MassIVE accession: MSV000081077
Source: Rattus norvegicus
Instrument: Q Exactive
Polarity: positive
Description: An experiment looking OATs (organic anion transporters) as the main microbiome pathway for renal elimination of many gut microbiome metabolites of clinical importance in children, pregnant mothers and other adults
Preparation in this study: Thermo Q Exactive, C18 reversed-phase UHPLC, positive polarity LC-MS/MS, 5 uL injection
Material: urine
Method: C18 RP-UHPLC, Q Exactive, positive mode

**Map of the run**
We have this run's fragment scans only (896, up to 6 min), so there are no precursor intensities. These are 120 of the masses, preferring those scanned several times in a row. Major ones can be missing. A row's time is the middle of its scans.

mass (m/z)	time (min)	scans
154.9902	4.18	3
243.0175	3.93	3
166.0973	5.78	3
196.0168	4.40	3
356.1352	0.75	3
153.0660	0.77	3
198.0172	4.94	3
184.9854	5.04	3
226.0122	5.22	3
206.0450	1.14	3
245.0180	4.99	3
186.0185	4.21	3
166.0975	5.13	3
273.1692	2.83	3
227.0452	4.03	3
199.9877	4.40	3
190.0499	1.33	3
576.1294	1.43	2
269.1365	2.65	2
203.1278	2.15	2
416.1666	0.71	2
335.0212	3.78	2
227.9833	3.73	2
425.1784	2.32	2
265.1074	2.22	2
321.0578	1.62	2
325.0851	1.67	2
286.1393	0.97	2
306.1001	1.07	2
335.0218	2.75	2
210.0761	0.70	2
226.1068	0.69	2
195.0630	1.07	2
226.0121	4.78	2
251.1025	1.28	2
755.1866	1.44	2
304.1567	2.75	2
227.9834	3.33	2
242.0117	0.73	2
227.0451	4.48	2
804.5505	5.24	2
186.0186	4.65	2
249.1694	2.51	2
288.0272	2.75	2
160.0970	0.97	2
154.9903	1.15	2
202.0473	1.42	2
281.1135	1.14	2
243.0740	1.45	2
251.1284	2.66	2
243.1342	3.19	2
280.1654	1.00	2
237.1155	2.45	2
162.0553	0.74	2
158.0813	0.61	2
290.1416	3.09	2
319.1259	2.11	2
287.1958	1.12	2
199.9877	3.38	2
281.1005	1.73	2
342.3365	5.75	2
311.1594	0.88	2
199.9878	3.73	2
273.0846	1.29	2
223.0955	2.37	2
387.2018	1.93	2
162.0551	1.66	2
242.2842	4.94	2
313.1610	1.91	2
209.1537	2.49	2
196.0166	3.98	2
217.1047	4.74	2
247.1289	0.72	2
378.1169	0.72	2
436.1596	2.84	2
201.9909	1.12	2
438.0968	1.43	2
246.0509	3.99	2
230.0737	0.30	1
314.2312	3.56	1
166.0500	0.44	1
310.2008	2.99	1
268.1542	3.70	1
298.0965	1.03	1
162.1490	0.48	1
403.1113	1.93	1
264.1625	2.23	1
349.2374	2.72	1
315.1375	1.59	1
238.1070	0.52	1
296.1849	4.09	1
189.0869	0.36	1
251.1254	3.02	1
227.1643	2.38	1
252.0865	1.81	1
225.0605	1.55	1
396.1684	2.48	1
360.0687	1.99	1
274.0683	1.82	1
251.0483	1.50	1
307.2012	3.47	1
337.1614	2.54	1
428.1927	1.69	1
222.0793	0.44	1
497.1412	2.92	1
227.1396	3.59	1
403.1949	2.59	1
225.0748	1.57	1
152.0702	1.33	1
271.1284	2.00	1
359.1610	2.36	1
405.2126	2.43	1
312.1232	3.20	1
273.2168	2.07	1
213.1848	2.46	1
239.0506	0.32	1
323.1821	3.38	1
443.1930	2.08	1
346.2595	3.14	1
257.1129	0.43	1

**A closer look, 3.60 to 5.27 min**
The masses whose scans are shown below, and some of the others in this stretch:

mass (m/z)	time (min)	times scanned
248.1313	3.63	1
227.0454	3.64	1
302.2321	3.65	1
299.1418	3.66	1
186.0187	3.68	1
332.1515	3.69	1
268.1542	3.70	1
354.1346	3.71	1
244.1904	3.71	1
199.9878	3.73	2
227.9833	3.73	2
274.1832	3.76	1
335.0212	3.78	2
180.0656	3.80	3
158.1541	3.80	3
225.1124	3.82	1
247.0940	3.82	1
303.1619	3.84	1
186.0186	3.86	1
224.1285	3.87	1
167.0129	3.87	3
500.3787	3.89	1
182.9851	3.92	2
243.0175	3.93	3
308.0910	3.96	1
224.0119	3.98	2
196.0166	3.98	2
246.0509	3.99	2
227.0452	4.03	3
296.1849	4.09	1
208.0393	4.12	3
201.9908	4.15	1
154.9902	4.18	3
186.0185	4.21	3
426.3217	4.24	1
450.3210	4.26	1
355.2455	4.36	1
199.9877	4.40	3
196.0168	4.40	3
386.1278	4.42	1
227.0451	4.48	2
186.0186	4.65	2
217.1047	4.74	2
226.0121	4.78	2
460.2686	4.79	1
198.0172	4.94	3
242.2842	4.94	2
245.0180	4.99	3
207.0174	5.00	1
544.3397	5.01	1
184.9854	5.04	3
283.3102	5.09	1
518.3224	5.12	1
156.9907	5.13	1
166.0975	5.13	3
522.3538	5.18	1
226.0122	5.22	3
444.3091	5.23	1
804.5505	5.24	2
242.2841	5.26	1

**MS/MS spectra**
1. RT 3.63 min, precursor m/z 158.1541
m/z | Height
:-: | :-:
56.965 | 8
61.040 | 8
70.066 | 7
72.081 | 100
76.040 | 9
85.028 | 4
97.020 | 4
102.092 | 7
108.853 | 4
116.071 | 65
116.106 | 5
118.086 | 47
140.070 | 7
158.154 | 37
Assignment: Ion C9H20NO+, likely [M+H]+ of C9H19NO; structure open.

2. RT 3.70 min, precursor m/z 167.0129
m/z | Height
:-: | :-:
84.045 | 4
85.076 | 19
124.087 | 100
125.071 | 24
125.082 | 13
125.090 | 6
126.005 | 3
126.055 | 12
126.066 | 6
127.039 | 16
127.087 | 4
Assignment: Probably not a sample metabolite as such: iron adduct ion, FeC5H12ONa+. This scan alone may not settle the call.

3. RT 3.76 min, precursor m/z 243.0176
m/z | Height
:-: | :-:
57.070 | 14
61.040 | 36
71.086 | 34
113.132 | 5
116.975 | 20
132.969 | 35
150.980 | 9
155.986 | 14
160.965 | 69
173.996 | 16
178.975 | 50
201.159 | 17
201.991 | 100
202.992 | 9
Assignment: Likely inorganic or metal-containing ion.

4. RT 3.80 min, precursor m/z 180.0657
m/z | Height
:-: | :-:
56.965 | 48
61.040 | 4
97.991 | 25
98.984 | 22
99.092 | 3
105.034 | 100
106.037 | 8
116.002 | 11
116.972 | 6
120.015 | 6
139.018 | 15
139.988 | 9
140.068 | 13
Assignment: The ion is C9H10NO3+. Some main peaks are unassigned, so the spectrum may be mixed.

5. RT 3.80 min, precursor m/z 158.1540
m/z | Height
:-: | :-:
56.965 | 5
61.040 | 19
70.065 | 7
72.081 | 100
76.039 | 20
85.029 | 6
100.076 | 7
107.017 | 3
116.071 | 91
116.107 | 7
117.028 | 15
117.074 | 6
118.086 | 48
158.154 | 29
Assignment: Ion C9H20NO+, likely [M+H]+ of C9H19NO; structure open. Some main peaks are unassigned, so the spectrum may be mixed.

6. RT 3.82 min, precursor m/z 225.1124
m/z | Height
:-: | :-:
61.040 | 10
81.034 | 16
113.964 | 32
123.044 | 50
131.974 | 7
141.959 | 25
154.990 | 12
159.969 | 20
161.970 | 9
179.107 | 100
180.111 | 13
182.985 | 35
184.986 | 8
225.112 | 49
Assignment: Ion C12H17O4+, likely [M+H]+ of C12H16O4; structure open.
Fragment ions: 225.112 precursor | 179.107 C11H15O2+ | 123.044 C7H7O2+ | 81.034 C5H5O+

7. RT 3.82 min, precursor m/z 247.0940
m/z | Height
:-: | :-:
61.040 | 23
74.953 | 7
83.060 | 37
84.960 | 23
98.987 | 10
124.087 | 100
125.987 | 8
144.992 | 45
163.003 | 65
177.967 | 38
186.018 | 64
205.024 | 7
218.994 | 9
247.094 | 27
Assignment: Comes out with scan 6, and together they fit one molecule, C12H16O4, as [M+H]+ there and [M+Na]+ here. So this ion is probably C12H16NaO4+.

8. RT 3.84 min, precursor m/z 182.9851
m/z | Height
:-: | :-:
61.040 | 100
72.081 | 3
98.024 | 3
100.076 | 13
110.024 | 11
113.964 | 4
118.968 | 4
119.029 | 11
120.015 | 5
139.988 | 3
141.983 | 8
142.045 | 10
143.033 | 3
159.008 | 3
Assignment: No confident formula. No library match.

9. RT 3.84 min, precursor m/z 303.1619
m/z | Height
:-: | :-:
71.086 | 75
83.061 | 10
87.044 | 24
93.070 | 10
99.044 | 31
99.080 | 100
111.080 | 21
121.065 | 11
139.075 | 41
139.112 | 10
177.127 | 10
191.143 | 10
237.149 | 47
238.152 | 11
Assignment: Ranked ion formulas (unconfirmed): C15H27O4S+, score 0.61. The first would be C15H26O4S as [M+H]+. If C15H27O4S+: peaks explained: 237.149 C14H21O3+, 191.143 C13H19O+, 177.127 C12H17O+, 139.112 C9H15O+, 139.075 C8H11O2+, 121.065 C8H9O+, 111.080 C7H11O+, 99.080 C6H11O+, 99.044 C5H7O2+, 93.070 C7H9+, 87.044 C4H7O2+, 71.086 C5H11+. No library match.

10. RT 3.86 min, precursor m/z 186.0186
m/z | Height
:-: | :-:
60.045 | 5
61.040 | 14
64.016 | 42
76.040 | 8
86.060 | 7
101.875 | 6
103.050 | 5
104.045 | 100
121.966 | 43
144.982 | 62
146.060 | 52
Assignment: Low-mass fragments fit 76.040 C2H6NO2+, 60.045 C2H6NO+. No confident formula. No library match.

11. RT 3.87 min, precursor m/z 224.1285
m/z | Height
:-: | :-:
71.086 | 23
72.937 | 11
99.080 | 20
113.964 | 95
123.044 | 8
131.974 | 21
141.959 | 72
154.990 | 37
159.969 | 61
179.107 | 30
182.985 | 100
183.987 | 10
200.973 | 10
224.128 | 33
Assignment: Best ion formula, uncertain: C12H18NO3+. This spectrum alone may not be enough to confirm it. Some main peaks are unassigned, so the spectrum may be mixed.

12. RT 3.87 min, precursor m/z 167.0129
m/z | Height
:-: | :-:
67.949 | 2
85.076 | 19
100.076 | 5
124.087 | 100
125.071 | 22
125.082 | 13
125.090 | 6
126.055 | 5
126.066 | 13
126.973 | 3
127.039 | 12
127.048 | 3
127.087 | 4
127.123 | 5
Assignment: Probably not a sample metabolite as such: iron adduct ion, FeC5H12ONa+. This scan alone may not settle the call.

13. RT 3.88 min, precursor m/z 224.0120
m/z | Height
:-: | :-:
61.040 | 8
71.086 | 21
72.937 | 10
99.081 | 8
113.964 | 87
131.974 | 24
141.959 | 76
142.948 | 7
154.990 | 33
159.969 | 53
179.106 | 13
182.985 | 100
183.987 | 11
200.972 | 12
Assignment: Likely inorganic or metal-containing ion.

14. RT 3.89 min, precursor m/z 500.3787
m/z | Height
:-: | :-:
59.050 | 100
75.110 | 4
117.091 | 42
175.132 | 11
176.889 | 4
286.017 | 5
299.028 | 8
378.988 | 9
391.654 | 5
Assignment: [M+NH4]+ of C24H50O9, probably PPG (8), CC(O)COC(C)COC(C)COC(C)COC(C)COC(C)COC(C)COC(C)CO. Likely class: Organooxygen compounds.
Candidates for C24H50O9 [M+NH4]+, with the chance of each: PPG (8), CC(O)COC(C)COC(C)COC(C)COC(C)COC(C)COC(C)COC(C)CO, p=89% | none of these, p=11%
Fragment ions: 175.132 C9H19O3+ | 117.091 C6H13O2+ | 59.050 C3H7O+

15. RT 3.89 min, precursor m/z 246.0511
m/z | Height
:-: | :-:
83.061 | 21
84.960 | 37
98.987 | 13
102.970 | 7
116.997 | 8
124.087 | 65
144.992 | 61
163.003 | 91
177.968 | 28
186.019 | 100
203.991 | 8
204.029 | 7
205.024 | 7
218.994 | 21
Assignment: No confident formula. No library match.

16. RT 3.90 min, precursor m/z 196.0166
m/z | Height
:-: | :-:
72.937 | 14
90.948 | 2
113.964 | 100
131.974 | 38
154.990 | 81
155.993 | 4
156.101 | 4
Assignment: Likely inorganic or metal-containing ion.

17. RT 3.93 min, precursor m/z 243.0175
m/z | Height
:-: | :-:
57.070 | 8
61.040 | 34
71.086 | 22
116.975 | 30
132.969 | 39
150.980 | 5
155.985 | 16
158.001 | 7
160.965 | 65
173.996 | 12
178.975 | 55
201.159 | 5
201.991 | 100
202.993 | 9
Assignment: Likely inorganic or metal-containing ion.

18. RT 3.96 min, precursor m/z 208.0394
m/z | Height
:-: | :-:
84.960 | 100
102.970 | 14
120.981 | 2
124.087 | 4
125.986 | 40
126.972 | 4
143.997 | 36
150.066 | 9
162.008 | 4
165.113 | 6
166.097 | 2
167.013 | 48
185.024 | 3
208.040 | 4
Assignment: Probably not a sample metabolite as such: calcium adduct ion, CaC7H10N3O2+.

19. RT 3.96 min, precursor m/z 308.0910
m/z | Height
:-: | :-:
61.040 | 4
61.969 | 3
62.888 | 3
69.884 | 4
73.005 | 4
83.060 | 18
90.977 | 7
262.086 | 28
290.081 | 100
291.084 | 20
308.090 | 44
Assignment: Precursor loses H2O to 290.081, CH2O2 to 262.086. Ranked ion formulas (unconfirmed): C10H18N3O6S+, score 0.62; C13H15ClN5O2+, score 0.33. The first would be C10H17N3O6S as [M+H]+. If C10H18N3O6S+: assigned product ions: 290.081 C10H16N3O5S+, 262.086 C9H16N3O4S+, 83.060 C4H7N2+. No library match.

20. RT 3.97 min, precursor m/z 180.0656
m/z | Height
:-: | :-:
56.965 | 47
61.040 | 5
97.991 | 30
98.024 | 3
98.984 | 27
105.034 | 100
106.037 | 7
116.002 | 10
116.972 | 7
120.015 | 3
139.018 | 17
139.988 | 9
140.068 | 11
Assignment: The ion is C9H10NO3+. Some main peaks are unassigned, so the spectrum may be mixed.

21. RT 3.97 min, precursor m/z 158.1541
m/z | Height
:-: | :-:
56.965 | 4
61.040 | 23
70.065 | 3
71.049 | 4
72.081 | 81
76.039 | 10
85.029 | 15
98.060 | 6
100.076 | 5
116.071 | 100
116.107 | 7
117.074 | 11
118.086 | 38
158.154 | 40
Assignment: Ion C9H20NO+, likely [M+H]+ of C9H19NO; structure open. Some main peaks are unassigned, so the spectrum may be mixed.

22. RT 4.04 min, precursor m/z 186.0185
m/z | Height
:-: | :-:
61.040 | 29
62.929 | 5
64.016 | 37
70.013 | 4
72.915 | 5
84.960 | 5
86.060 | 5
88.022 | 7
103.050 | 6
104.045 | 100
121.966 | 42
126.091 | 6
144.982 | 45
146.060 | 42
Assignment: No confident formula. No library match.

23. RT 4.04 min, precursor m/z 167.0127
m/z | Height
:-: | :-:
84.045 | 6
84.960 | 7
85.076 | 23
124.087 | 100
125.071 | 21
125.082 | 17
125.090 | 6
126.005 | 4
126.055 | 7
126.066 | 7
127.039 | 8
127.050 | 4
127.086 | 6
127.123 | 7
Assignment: Probably not a sample metabolite as such: iron adduct ion, FeC5H12ONa+. This scan alone may not settle the call.

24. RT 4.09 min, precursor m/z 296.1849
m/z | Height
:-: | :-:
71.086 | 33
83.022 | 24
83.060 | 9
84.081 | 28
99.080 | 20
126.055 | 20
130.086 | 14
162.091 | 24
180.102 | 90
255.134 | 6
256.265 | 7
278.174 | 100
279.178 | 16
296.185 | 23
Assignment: Best ion formula, uncertain: C16H26NO4+.
Fragment ions: 296.185 precursor | 278.174 C16H24NO3+ | 180.102 C10H14NO2+ | 162.091 C10H12NO+ | 130.086 C6H12NO2+ | 126.055 C6H8NO2+ | 99.080 C6H11O+ | 84.081 C5H10N+ | 71.086 C5H11+

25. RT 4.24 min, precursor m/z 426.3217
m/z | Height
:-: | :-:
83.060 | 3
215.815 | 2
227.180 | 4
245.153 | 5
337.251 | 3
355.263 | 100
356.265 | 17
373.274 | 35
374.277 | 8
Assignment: [M+NH4]+ of C24H40O5; best candidate, uncertain: cholic acid, CC(CCC(=O)O)C1CCC2C3C(O)CC4CC(O)CCC4(C)C3CC(O)C12C. Likely class: Steroids and steroid derivatives.
Candidates for C24H40O5 [M+NH4]+, with the chance of each: cholic acid, CC(CCC(=O)O)C1CCC2C3C(O)CC4CC(O)CCC4(C)C3CC(O)C12C, p=62% | avicholic acid, CC(CCC(=O)O)C1C(O)CC2C3C(O)CC4CC(O)CCC4(C)C3CCC21C, p=4% | none of these, p=34%
Fragment ions: 373.274 C24H37O3+ | 355.263 C24H35O2+

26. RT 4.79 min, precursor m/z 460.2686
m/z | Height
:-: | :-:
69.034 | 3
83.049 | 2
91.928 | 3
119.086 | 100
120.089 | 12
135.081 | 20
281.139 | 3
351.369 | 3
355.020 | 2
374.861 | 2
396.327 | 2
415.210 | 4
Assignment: Low-mass fragments fit 135.081 C9H11O+, 119.086 C9H11+. No confident formula. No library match.

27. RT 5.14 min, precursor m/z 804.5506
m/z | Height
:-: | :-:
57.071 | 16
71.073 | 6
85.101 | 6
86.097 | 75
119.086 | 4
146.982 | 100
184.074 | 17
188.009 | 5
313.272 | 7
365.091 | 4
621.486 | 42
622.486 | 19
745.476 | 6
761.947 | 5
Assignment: Ion C44H80NNaO8P+, likely [M+Na]+ of C44H80NO8P; structure open.
Fragment ions: 745.476 C41H71NaO8P+ | 188.009 C4H8NNaO4P+ | 146.982 C2H5NaO4P+ | 119.086 C9H11+ | 86.097 C5H12N+ | 85.101 C6H13+ | 57.071 C4H9+

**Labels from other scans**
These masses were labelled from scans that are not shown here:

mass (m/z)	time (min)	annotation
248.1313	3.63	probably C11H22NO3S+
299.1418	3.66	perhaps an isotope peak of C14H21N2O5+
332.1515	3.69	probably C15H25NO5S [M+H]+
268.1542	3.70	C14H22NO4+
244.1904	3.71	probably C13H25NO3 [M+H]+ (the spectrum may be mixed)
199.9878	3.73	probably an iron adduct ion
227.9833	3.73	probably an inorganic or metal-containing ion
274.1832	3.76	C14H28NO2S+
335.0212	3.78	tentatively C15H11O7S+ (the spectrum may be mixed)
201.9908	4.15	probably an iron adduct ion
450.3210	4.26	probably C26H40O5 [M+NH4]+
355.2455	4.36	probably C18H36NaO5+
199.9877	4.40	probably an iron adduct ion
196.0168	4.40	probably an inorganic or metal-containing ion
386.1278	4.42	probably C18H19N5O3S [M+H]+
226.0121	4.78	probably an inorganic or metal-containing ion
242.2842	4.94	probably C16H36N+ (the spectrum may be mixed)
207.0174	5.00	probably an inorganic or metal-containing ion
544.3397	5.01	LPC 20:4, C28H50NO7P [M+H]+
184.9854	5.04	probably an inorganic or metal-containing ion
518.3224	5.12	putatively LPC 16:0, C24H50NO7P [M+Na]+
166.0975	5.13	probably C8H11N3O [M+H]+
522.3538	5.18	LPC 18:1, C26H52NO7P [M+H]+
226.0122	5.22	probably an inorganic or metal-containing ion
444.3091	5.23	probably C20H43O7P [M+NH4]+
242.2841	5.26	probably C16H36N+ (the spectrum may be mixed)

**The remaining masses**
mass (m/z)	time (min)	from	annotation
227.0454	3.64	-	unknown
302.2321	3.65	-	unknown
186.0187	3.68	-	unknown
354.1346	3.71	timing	probably [M+Na]+ of the molecule that gives 332.1515 (C15H25NO5S)
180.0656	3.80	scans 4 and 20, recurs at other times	probably C9H10NO3+ (the spectrum may be mixed) (perhaps background, or a peak's tail)
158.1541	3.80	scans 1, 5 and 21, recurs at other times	probably C9H19NO [M+H]+ (perhaps background, or a peak's tail)
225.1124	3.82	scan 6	probably C12H16O4 [M+H]+
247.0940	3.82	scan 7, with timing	probably [M+Na]+ of the molecule that gives 225.1124 (C12H16O4)
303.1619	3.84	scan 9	unknown
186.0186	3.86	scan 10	unknown
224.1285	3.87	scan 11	tentatively C12H18NO3+ (the spectrum may be mixed)
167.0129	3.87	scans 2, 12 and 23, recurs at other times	probably an iron adduct ion (perhaps background, or a peak's tail)
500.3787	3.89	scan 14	likely PPG (8), C24H50O9 [M+NH4]+, usually a lab contaminant
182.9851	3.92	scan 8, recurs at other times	unknown (perhaps background, or a peak's tail)
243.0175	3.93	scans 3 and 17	probably an inorganic or metal-containing ion
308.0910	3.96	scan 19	unknown
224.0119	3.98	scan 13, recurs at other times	probably an inorganic or metal-containing ion (perhaps background, or a peak's tail)
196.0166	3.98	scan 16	probably an inorganic or metal-containing ion
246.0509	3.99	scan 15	unknown
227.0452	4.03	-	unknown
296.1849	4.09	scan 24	tentatively C16H26NO4+
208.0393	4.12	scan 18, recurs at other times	probably a calcium adduct ion (perhaps background, or a peak's tail)
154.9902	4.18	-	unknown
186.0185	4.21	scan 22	unknown
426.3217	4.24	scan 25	tentatively cholic acid, C24H40O5 [M+NH4]+
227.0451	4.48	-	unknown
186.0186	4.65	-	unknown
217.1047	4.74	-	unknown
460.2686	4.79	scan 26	unknown
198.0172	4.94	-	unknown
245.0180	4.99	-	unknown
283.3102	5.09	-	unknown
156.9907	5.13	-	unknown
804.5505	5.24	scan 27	probably C44H80NO8P [M+Na]+

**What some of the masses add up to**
- At 3.69 min, 2 masses probably come from one molecule, C15H25NO5S: 332.1515 [M+H]+ and 354.1346 [M+Na]+.
- At 3.82 min, 2 masses probably come from one molecule, C12H16O4: 225.1124 [M+H]+ and 247.0940 [M+Na]+.